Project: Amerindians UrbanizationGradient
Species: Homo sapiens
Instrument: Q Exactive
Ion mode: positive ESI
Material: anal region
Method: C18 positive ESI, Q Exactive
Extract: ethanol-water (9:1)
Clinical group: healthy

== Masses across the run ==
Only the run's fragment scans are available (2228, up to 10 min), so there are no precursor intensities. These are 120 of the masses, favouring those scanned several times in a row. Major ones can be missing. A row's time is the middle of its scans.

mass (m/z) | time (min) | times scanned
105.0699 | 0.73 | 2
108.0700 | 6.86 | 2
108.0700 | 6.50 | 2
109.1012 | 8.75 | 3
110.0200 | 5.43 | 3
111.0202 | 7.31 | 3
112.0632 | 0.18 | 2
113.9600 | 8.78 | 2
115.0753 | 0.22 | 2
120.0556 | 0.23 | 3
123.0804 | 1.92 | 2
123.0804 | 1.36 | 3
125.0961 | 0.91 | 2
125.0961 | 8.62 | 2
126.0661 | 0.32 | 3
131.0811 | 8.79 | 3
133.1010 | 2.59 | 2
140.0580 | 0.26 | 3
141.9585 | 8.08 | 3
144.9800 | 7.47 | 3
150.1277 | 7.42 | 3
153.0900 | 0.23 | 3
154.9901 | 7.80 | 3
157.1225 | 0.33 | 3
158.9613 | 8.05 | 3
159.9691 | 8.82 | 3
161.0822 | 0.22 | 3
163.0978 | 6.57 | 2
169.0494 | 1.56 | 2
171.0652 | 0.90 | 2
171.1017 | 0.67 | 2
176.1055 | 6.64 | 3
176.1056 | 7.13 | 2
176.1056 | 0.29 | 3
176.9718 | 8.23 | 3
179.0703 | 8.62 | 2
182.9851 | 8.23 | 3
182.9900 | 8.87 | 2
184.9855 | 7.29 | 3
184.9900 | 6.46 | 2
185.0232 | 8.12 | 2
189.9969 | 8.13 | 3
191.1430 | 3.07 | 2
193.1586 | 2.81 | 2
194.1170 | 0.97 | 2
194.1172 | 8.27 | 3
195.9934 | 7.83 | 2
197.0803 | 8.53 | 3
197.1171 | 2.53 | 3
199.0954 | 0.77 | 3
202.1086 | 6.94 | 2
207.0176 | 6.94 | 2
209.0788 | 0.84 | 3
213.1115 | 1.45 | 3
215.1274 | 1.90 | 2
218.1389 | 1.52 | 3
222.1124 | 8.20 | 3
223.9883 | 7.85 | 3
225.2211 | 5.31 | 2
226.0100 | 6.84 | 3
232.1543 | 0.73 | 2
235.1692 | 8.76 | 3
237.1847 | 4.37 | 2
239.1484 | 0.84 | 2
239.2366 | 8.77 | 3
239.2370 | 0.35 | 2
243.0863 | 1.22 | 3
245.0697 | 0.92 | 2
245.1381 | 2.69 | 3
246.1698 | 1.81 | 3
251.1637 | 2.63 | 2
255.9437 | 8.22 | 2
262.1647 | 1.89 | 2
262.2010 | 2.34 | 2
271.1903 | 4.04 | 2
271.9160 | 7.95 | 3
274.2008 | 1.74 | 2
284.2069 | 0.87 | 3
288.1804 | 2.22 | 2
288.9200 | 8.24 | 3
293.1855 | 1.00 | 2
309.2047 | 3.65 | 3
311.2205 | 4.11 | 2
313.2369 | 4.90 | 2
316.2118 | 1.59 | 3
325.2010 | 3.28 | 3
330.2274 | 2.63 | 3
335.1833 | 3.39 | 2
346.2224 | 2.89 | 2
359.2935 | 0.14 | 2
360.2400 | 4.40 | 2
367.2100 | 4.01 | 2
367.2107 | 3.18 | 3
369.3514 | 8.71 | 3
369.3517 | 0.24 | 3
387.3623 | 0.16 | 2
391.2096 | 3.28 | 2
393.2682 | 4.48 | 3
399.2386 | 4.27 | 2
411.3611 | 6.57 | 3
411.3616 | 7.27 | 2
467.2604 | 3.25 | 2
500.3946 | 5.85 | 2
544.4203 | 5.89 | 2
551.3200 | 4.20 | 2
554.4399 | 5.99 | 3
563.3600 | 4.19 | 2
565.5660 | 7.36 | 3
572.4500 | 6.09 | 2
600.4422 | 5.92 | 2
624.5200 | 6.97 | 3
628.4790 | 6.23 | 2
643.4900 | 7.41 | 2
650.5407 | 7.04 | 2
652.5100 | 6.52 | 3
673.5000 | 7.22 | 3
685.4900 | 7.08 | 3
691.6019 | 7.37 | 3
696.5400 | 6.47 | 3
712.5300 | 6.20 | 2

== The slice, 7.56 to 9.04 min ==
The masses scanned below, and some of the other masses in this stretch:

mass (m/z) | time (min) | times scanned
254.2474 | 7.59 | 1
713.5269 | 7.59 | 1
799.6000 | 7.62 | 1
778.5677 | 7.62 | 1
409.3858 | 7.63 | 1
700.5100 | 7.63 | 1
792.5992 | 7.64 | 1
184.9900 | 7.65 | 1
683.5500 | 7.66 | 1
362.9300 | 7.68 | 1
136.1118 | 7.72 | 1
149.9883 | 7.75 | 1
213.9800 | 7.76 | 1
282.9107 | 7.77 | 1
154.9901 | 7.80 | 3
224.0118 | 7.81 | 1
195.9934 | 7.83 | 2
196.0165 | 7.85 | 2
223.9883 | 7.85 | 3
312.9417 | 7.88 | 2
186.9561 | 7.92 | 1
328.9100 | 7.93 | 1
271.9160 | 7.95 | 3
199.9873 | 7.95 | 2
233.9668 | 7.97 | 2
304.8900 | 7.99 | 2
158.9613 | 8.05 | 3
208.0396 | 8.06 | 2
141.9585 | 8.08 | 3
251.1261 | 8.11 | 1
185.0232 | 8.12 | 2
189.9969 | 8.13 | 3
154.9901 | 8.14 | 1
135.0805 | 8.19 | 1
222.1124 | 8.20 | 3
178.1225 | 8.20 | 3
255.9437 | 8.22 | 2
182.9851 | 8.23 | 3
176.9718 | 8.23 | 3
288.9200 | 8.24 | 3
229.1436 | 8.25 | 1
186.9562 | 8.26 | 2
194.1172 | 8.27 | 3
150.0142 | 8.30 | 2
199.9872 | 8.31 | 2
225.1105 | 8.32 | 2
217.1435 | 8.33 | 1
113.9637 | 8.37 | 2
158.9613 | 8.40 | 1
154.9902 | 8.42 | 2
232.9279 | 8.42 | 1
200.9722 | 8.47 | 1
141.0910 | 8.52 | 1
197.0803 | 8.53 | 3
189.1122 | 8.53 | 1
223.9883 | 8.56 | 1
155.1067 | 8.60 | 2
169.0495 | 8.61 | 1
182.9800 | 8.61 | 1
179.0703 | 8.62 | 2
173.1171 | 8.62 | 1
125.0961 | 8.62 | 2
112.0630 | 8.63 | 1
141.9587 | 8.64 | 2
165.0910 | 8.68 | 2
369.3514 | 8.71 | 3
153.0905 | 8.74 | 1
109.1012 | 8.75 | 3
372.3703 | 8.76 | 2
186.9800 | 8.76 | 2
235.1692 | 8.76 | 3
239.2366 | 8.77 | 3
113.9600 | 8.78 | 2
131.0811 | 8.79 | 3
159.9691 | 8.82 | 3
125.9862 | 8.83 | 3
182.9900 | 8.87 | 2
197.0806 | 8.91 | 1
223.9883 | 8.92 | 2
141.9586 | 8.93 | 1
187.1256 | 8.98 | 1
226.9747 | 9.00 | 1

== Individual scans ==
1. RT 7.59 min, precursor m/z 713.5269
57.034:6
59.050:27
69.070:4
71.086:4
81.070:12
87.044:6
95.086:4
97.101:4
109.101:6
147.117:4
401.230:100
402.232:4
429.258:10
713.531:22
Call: Fragments with one fitting formula: 109.101 C8H13+, 87.044 C4H7O2+, 81.070 C6H9+, 59.050 C3H7O+, 57.034 C3H5O+.

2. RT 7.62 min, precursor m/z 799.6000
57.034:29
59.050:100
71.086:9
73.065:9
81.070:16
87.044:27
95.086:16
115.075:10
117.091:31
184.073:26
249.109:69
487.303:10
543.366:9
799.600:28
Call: Fragments with one fitting formula: 115.075 C6H11O2+, 95.086 C7H11+, 87.044 C4H7O2+, 81.070 C6H9+, 73.065 C4H9O+, 71.086 C5H11+, 59.050 C3H7O+, 57.034 C3H5O+.

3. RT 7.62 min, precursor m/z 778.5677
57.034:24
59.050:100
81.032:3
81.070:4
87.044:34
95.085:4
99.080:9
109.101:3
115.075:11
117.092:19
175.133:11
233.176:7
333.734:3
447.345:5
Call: Fragments with one fitting formula: 117.092 C6H13O2+, 115.075 C6H11O2+, 87.044 C4H7O2+, 59.050 C3H7O+, 57.034 C3H5O+.

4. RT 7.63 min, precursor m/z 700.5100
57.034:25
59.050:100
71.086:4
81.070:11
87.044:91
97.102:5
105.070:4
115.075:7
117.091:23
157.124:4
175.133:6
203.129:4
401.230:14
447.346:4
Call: Fragments with one fitting formula: 117.091 C6H13O2+, 87.044 C4H7O2+, 81.070 C6H9+, 59.050 C3H7O+, 57.034 C3H5O+.

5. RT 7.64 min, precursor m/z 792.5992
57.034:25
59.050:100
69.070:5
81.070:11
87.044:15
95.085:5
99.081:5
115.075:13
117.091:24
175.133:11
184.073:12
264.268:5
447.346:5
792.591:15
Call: Fragments with one fitting formula: 117.091 C6H13O2+, 99.081 C6H11O+, 95.085 C7H11+, 87.044 C4H7O2+, 81.070 C6H9+, 59.050 C3H7O+, 57.034 C3H5O+.

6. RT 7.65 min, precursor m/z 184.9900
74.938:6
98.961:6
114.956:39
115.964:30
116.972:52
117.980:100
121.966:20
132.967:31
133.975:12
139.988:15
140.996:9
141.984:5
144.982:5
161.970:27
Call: Likely inorganic or metal-containing ion.

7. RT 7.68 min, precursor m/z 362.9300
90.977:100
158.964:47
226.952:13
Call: Likely salt cluster ion.

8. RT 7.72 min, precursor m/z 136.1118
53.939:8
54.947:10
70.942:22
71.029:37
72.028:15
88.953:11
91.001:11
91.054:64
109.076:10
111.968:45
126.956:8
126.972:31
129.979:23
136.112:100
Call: Best ion formula, uncertain: C9H14N+.

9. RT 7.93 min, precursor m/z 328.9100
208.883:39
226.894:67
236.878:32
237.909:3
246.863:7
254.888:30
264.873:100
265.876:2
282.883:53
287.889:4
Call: Likely inorganic or metal-containing ion.

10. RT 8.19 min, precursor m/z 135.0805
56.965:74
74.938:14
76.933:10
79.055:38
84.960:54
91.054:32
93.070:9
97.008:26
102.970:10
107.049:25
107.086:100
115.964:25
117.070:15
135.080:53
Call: The ion is C9H11O+.
Peak assignments: m/z 79.055 C6H7+ (loss of C3H4O) | m/z 91.054 C7H7+ (loss of C2H4O) | m/z 93.070 C7H9+ (loss of C2H2O) | m/z 107.049 C7H7O+ (loss of C2H4) | m/z 107.086 C8H11+ (loss of CO) | m/z 117.070 C9H9+ (loss of H2O) | m/z 135.080 C9H11O+ precursor

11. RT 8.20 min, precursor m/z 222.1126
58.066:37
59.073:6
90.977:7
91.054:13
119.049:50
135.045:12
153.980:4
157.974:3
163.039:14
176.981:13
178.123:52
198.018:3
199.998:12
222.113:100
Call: The ion is C12H16NO3+.
Peak assignments: m/z 58.066 C3H8N+ | m/z 91.054 C7H7+ | m/z 119.049 C8H7O+ | m/z 135.045 C8H7O2+ (loss of C4H9NO) | m/z 163.039 C9H7O3+ (loss of C3H9N) | m/z 178.123 C11H16NO+ (loss of CO2) | m/z 222.113 C12H16NO3+ precursor
Structure candidates for C12H16NO3 [M]+, most likely first: C[N+](C)(C)CC(=O)c1ccc(C(=O)O)cc1 (in silico) 0.10 | C[N+](C)(C)C(C(=O)O)C(=O)c1ccccc1 (in silico) 0.10 | none of these 0.80

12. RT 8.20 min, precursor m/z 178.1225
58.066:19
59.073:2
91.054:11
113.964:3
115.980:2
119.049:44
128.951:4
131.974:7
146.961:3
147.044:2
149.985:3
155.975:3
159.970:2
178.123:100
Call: The ion is C11H16NO+. May be an in-source fragment.
Peak assignments: m/z 58.066 C3H8N+ | m/z 91.054 C7H7+ (loss of C4H9NO) | m/z 119.049 C8H7O+ (loss of C3H9N) | m/z 178.123 C11H16NO+ precursor

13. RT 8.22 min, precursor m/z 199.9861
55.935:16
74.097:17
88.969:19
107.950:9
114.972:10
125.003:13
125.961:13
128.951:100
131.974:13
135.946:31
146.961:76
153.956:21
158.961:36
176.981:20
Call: Likely inorganic or metal-containing ion.

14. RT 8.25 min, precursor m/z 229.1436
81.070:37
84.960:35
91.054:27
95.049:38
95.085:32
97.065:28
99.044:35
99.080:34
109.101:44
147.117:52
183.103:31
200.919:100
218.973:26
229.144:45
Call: Best ion formula, uncertain: C12H21O4+.
Peak assignments: m/z 81.070 C6H9+ | m/z 91.054 C7H7+ | m/z 95.049 C6H7O+ | m/z 95.085 C7H11+ | m/z 97.065 C6H9O+ | m/z 99.044 C5H7O2+ | m/z 99.080 C6H11O+ | m/z 109.101 C8H13+ | m/z 147.117 C11H15+ | m/z 183.103 C10H15O3+ (loss of C2H6O) | m/z 229.144 C12H21O4+ precursor

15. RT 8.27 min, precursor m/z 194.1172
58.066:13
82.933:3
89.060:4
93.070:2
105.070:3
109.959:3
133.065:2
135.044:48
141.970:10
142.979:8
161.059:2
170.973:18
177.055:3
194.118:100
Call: The ion is C11H16NO2+.
Peak assignments: m/z 58.066 C3H8N+ | m/z 93.070 C7H9+ | m/z 105.070 C8H9+ (loss of C3H7NO2) | m/z 133.065 C9H9O+ (loss of C2H7NO) | m/z 135.044 C8H7O2+ (loss of C3H9N) | m/z 194.118 C11H16NO2+ precursor
Structure candidates, most likely first: 4-[2-(methylamino)propyl]benzoic acid, CNC(C)Cc1ccc(C(=O)O)cc1 as [M+H]+ 0.06 | 3,4-Methylenedioxy-N-methylamphetamine (MDMA), CNC(C)Cc1ccc2c(c1)OCO2 as [M+H]+ 0.06 | (4-carboxyphenyl)methyl-trimethylazanium, C[N+](C)(C)Cc1ccc(C(=O)O)cc1 as [M]+ 0.05 | none of these 0.83

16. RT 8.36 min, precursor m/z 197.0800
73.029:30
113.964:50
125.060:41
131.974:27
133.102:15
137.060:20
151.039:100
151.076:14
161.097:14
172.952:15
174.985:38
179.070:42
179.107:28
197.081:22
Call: Likely formula C10H12O4 ([M+H]+, ion C10H13O4+).
Peak assignments: m/z 73.029 C3H5O2+ | m/z 125.060 C7H9O2+ (loss of C3H4O2) | m/z 137.060 C8H9O2+ (loss of C2H4O2) | m/z 151.039 C8H7O3+ (loss of C2H6O) | m/z 151.076 C9H11O2+ (loss of CH2O2) | m/z 179.070 C10H11O3+ (loss of H2O) | m/z 197.081 C10H13O4+ precursor

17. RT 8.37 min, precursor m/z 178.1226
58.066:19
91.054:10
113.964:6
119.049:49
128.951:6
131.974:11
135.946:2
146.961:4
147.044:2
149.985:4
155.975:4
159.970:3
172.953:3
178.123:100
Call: The ion is C11H16NO+.
Peak assignments: m/z 58.066 C3H8N+ | m/z 91.054 C7H7+ (loss of C4H9NO) | m/z 119.049 C8H7O+ (loss of C3H9N) | m/z 178.123 C11H16NO+ precursor

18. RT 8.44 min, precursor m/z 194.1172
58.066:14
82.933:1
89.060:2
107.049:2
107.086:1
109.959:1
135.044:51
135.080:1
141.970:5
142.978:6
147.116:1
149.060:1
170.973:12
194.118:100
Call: The ion is C11H16NO2+.
Peak assignments: m/z 58.066 C3H8N+ | m/z 107.049 C7H7O+ (loss of C4H9NO) | m/z 135.044 C8H7O2+ (loss of C3H9N) | m/z 194.118 C11H16NO2+ precursor
Structure candidates, most likely first: 4-[2-(methylamino)propyl]benzoic acid, CNC(C)Cc1ccc(C(=O)O)cc1 as [M+H]+ 0.06 | 3,4-Methylenedioxy-N-methylamphetamine (MDMA), CNC(C)Cc1ccc2c(c1)OCO2 as [M+H]+ 0.06 | (4-carboxyphenyl)methyl-trimethylazanium, C[N+](C)(C)Cc1ccc(C(=O)O)cc1 as [M]+ 0.05 | none of these 0.83

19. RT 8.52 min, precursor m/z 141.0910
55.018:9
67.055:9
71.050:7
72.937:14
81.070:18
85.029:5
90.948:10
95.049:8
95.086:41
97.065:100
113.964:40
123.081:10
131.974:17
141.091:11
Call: The ion is C8H13O2+.
Peak assignments: m/z 55.018 C3H3O+ (loss of C5H10O) | m/z 67.055 C5H7+ (loss of C3H6O2) | m/z 71.050 C4H7O+ (loss of C4H6O) | m/z 81.070 C6H9+ (loss of C2H4O2) | m/z 85.029 C4H5O2+ (loss of C4H8) | m/z 95.049 C6H7O+ (loss of C2H6O) | m/z 95.086 C7H11+ (loss of CH2O2) | m/z 97.065 C6H9O+ (loss of C2H4O) | m/z 141.091 C8H13O2+ precursor
Structure candidates for C8H12O2 [M+H]+, most likely first: ethenyl hex-2-enoate, C=COC(=O)C=CCCC 0.23 | 6-ethenoxyhex-1-en-3-one, C=COCCCC(=O)C=C 0.07 | CCCC=CC(=O)CC=O (in silico) 0.05 | 5-oxooct-6-enal, CC=CC(=O)CCCC=O 0.04 | ethenyl 4-methylpent-2-enoate, C=COC(=O)C=CC(C)C 0.04 | none of these 0.57

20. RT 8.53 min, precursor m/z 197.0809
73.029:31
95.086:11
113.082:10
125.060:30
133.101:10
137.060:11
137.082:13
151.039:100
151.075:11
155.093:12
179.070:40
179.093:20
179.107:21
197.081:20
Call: Likely formula C10H12O4 ([M+H]+, ion C10H13O4+).
Peak assignments: m/z 73.029 C3H5O2+ | m/z 95.086 C7H11+ | m/z 125.060 C7H9O2+ (loss of C3H4O2) | m/z 137.060 C8H9O2+ (loss of C2H4O2) | m/z 151.039 C8H7O3+ (loss of C2H6O) | m/z 151.075 C9H11O2+ (loss of CH2O2) | m/z 179.070 C10H11O3+ (loss of H2O) | m/z 197.081 C10H13O4+ precursor

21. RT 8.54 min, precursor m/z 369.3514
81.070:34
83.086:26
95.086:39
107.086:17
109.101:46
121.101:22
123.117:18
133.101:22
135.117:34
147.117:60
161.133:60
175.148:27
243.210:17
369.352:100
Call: The ion is C27H45+. Class: Steroids and steroid derivatives.
Peak assignments: m/z 81.070 C6H9+ | m/z 83.086 C6H11+ | m/z 95.086 C7H11+ | m/z 107.086 C8H11+ | m/z 109.101 C8H13+ | m/z 123.117 C9H15+ | m/z 135.117 C10H15+ | m/z 147.117 C11H15+ | m/z 161.133 C12H17+ | m/z 175.148 C13H19+ | m/z 243.210 C18H27+ | m/z 369.352 C27H45+ precursor

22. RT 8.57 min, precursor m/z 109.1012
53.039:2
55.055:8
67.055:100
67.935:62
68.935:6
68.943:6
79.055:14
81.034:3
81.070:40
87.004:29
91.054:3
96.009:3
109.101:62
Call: The ion is C8H13+.
Peak assignments: m/z 55.055 C4H7+ (loss of C4H6) | m/z 67.055 C5H7+ (loss of C3H6) | m/z 79.055 C6H7+ (loss of C2H6) | m/z 81.070 C6H9+ (loss of C2H4) | m/z 109.101 C8H13+ precursor
Structure candidates for C8H12 [M+H]+, most likely first: 4-Vinylcyclohexene, C=CC1CC=CCC1 0.06 | 1,3-Octadiene, C1=CCCCCC=C1 0.04 | none of these 0.90

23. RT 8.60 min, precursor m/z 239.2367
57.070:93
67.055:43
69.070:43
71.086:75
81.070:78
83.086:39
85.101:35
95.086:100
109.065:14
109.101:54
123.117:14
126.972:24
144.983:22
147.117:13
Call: The ion is C16H31O+. Class: Fatty Acyls.
Peak assignments: m/z 57.070 C4H9+ | m/z 67.055 C5H7+ | m/z 69.070 C5H9+ | m/z 71.086 C5H11+ | m/z 81.070 C6H9+ | m/z 83.086 C6H11+ | m/z 85.101 C6H13+ | m/z 95.086 C7H11+ | m/z 109.101 C8H13+ | m/z 123.117 C9H15+

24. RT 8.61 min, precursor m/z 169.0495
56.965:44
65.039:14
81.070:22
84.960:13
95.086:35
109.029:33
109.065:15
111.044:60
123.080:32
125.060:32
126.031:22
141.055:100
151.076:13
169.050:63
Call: Likely formula C8H8O4 ([M+H]+, ion C8H9O4+).
Peak assignments: m/z 65.039 C5H5+ | m/z 81.070 C6H9+ (loss of C2O4) | m/z 109.029 C6H5O2+ (loss of C2H4O2) | m/z 111.044 C6H7O2+ (loss of C2H2O2) | m/z 125.060 C7H9O2+ (loss of CO2) | m/z 126.031 C6H6O3+• | m/z 141.055 C7H9O3+ (loss of CO) | m/z 169.050 C8H9O4+ precursor

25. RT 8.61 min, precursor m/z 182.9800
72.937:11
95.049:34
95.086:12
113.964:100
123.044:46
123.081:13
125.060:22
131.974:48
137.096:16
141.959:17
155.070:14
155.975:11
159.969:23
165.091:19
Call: Probably not a sample metabolite as such: iron adduct ion, FeC6H9NS+. This scan alone may not settle the call.

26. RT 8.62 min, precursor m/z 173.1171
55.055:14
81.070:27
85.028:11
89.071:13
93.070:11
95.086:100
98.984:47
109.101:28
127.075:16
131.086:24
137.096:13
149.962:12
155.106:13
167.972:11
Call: Likely formula C9H16O3 ([M+H]+, ion C9H17O3+). This scan alone may not settle the call.
Peak assignments: m/z 55.055 C4H7+ | m/z 81.070 C6H9+ (loss of C3H8O3) | m/z 85.028 C4H5O2+ (loss of C5H12O) | m/z 93.070 C7H9+ | m/z 95.086 C7H11+ (loss of C2H6O3) | m/z 109.101 C8H13+ (loss of CH2O2 + H2O) | m/z 127.075 C7H11O2+ (loss of C2H6O) | m/z 137.096 C9H13O+ (loss of 2 H2O) | m/z 155.106 C9H15O2+ (loss of H2O)

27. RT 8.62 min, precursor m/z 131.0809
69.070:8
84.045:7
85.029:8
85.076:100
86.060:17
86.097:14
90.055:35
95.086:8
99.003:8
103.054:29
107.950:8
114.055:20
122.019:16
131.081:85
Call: The ion is C5H11N2O2+. Class: Carboxylic acids and derivatives.
Peak assignments: m/z 84.045 C4H6NO+ (loss of CH5NO) | m/z 85.029 C4H5O2+ (loss of CH6N2) | m/z 85.076 C4H9N2+ (loss of CH2O2) | m/z 86.060 C4H8NO+ (loss of CH3NO) | m/z 90.055 C3H8NO2+ (loss of C2H3N) | m/z 114.055 C5H8NO2+ (loss of NH3) | m/z 131.081 C5H11N2O2+ precursor

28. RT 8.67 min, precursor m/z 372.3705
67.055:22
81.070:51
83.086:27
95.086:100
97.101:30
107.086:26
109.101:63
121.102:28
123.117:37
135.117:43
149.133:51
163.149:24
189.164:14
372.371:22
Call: Best ion formula, uncertain: C27H47+. Class: Steroids and steroid derivatives. The selected precursor is its M+1 isotope peak.

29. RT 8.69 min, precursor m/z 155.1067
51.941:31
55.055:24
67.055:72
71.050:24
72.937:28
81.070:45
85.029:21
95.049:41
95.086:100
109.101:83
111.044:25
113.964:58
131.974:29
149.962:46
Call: The ion is C9H15O2+.
Peak assignments: m/z 55.055 C4H7+ | m/z 67.055 C5H7+ (loss of C4H8O2) | m/z 71.050 C4H7O+ (loss of C5H8O) | m/z 81.070 C6H9+ (loss of C3H6O2) | m/z 85.029 C4H5O2+ (loss of C5H10) | m/z 95.049 C6H7O+ (loss of C3H8O) | m/z 95.086 C7H11+ (loss of C2H4O2) | m/z 109.101 C8H13+ (loss of CH2O2) | m/z 111.044 C6H7O2+ (loss of C3H8)
Structure candidates, most likely first: 5-pentyl-3H-furan-2-one, CCCCCC1=CCC(=O)O1 as [M+H]+ 0.05 | 4-oxononanoic acid, CCCCCC(=O)CCC(=O)O as [M+H-H2O]+ 0.05 | none of these 0.90

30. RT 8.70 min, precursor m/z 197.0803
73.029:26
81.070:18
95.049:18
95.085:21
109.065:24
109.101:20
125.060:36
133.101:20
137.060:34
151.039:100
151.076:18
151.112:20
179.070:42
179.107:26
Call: Likely formula C10H12O4 ([M+H]+, ion C10H13O4+).
Peak assignments: m/z 73.029 C3H5O2+ | m/z 81.070 C6H9+ | m/z 95.049 C6H7O+ | m/z 95.085 C7H11+ | m/z 109.065 C7H9O+ (loss of C3H4O3) | m/z 109.101 C8H13+ (loss of C2O4) | m/z 125.060 C7H9O2+ (loss of C3H4O2) | m/z 137.060 C8H9O2+ (loss of C2H4O2) | m/z 151.039 C8H7O3+ (loss of C2H6O) | m/z 151.076 C9H11O2+ (loss of CH2O2) | m/z 179.070 C10H11O3+ (loss of H2O)
Structure candidates for C10H12O4 [M+H]+, most likely first: beta-Hydroxypropiovanillone, COc1cc(C(=O)CCO)ccc1O 0.10 | COc1ccc(O)c(C(=O)CCO)c1 (in silico) 0.05 | none of these 0.85

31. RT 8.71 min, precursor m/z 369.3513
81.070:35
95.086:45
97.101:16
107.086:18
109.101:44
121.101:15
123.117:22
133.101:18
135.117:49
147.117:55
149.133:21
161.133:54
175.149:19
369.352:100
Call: The ion is C27H45+. Class: Steroids and steroid derivatives.
Peak assignments: m/z 81.070 C6H9+ | m/z 95.086 C7H11+ | m/z 97.101 C7H13+ | m/z 107.086 C8H11+ | m/z 109.101 C8H13+ | m/z 123.117 C9H15+ | m/z 135.117 C10H15+ | m/z 147.117 C11H15+ | m/z 149.133 C11H17+ | m/z 161.133 C12H17+ | m/z 175.149 C13H19+ | m/z 369.352 C27H45+ precursor

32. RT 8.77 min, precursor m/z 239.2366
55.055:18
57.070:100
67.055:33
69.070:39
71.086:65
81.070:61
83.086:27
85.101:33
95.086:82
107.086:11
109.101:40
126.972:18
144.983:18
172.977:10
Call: The ion is C16H31O+. Class: Fatty Acyls.
Peak assignments: m/z 55.055 C4H7+ | m/z 57.070 C4H9+ | m/z 67.055 C5H7+ | m/z 69.070 C5H9+ | m/z 71.086 C5H11+ | m/z 81.070 C6H9+ | m/z 83.086 C6H11+ | m/z 85.101 C6H13+ | m/z 95.086 C7H11+ | m/z 107.086 C8H11+ | m/z 109.101 C8H13+

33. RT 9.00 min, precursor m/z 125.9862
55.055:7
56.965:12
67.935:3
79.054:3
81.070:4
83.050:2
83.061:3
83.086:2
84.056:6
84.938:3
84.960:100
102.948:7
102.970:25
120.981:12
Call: Probably not a sample metabolite as such: calcium adduct ion, CaC3H4NO2+.

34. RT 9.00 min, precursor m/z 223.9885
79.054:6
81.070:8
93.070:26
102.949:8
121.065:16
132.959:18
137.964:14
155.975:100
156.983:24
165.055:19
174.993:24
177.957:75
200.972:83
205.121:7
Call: Likely inorganic or metal-containing ion.

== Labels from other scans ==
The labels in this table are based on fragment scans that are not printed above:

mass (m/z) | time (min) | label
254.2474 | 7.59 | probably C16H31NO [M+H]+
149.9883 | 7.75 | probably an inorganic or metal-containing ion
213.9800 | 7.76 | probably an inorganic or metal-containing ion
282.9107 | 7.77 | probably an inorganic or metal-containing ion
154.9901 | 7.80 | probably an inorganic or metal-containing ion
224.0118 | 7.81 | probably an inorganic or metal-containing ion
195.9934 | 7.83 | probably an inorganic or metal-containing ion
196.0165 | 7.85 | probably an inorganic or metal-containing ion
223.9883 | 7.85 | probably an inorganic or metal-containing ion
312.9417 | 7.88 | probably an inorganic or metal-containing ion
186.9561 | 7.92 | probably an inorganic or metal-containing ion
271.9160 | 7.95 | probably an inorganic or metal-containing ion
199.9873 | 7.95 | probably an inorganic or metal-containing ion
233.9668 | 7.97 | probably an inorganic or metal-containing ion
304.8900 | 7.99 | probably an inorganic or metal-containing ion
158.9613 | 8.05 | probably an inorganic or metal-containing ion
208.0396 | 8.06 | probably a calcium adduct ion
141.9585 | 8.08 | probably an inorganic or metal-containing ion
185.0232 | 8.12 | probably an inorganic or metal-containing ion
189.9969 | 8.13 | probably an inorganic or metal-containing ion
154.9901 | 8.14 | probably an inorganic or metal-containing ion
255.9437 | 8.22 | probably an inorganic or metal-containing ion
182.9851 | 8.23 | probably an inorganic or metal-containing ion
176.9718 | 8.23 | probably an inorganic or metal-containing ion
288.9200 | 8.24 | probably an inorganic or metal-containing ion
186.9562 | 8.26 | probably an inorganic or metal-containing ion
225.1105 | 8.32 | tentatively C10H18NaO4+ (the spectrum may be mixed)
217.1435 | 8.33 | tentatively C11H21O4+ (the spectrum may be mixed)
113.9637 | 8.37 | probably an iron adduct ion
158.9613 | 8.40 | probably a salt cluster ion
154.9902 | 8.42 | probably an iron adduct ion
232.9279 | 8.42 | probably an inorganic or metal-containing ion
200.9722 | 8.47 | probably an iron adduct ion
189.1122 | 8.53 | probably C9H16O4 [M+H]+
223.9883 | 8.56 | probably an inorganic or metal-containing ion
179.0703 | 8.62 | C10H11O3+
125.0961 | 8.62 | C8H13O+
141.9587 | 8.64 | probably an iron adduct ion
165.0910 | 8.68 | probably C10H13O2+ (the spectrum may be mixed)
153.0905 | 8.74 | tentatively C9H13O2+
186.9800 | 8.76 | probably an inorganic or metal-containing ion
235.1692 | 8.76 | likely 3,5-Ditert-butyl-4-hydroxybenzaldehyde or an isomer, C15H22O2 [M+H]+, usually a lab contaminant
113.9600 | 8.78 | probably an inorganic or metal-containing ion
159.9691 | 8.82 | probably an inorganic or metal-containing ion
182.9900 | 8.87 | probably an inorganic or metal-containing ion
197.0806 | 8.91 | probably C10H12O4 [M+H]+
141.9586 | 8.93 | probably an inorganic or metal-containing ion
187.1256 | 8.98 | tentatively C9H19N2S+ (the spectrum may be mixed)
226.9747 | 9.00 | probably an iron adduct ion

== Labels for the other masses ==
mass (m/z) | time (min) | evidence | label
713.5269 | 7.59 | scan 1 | not assigned
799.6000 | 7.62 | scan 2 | not assigned
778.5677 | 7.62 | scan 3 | not assigned
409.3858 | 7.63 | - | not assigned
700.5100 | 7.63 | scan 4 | not assigned
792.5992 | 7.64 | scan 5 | not assigned
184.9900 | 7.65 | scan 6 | probably an inorganic or metal-containing ion
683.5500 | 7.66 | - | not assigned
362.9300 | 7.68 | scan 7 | probably a salt cluster ion
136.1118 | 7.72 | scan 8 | tentatively C9H14N+
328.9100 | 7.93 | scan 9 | probably an inorganic or metal-containing ion
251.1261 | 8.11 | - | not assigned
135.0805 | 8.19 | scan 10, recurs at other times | C9H11O+ (perhaps background, or a peak's tail)
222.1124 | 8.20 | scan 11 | C12H16NO3+
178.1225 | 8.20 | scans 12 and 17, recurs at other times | C11H16NO+ (perhaps background, or a peak's tail)
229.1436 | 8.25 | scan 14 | tentatively C12H21O4+
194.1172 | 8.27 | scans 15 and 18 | C11H16NO2+
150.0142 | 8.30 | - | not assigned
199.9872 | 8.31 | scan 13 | probably an inorganic or metal-containing ion
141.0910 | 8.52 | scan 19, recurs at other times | C8H13O2+ (perhaps background, or a peak's tail)
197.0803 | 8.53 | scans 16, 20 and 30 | probably C10H12O4 [M+H]+
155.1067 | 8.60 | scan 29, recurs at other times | C9H15O2+ (perhaps background, or a peak's tail)
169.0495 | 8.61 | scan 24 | probably C8H8O4 [M+H]+
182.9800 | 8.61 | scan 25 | probably an iron adduct ion
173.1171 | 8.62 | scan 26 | probably C9H16O3 [M+H]+
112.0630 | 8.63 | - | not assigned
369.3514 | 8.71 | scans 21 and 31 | C27H45+
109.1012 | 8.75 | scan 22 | C8H13+
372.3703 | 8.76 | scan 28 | perhaps an isotope peak of C27H47+
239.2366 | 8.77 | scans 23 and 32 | C16H31O+
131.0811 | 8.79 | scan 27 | C5H11N2O2+
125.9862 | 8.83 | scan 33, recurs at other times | probably a calcium adduct ion (perhaps background, or a peak's tail)
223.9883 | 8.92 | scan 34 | probably an inorganic or metal-containing ion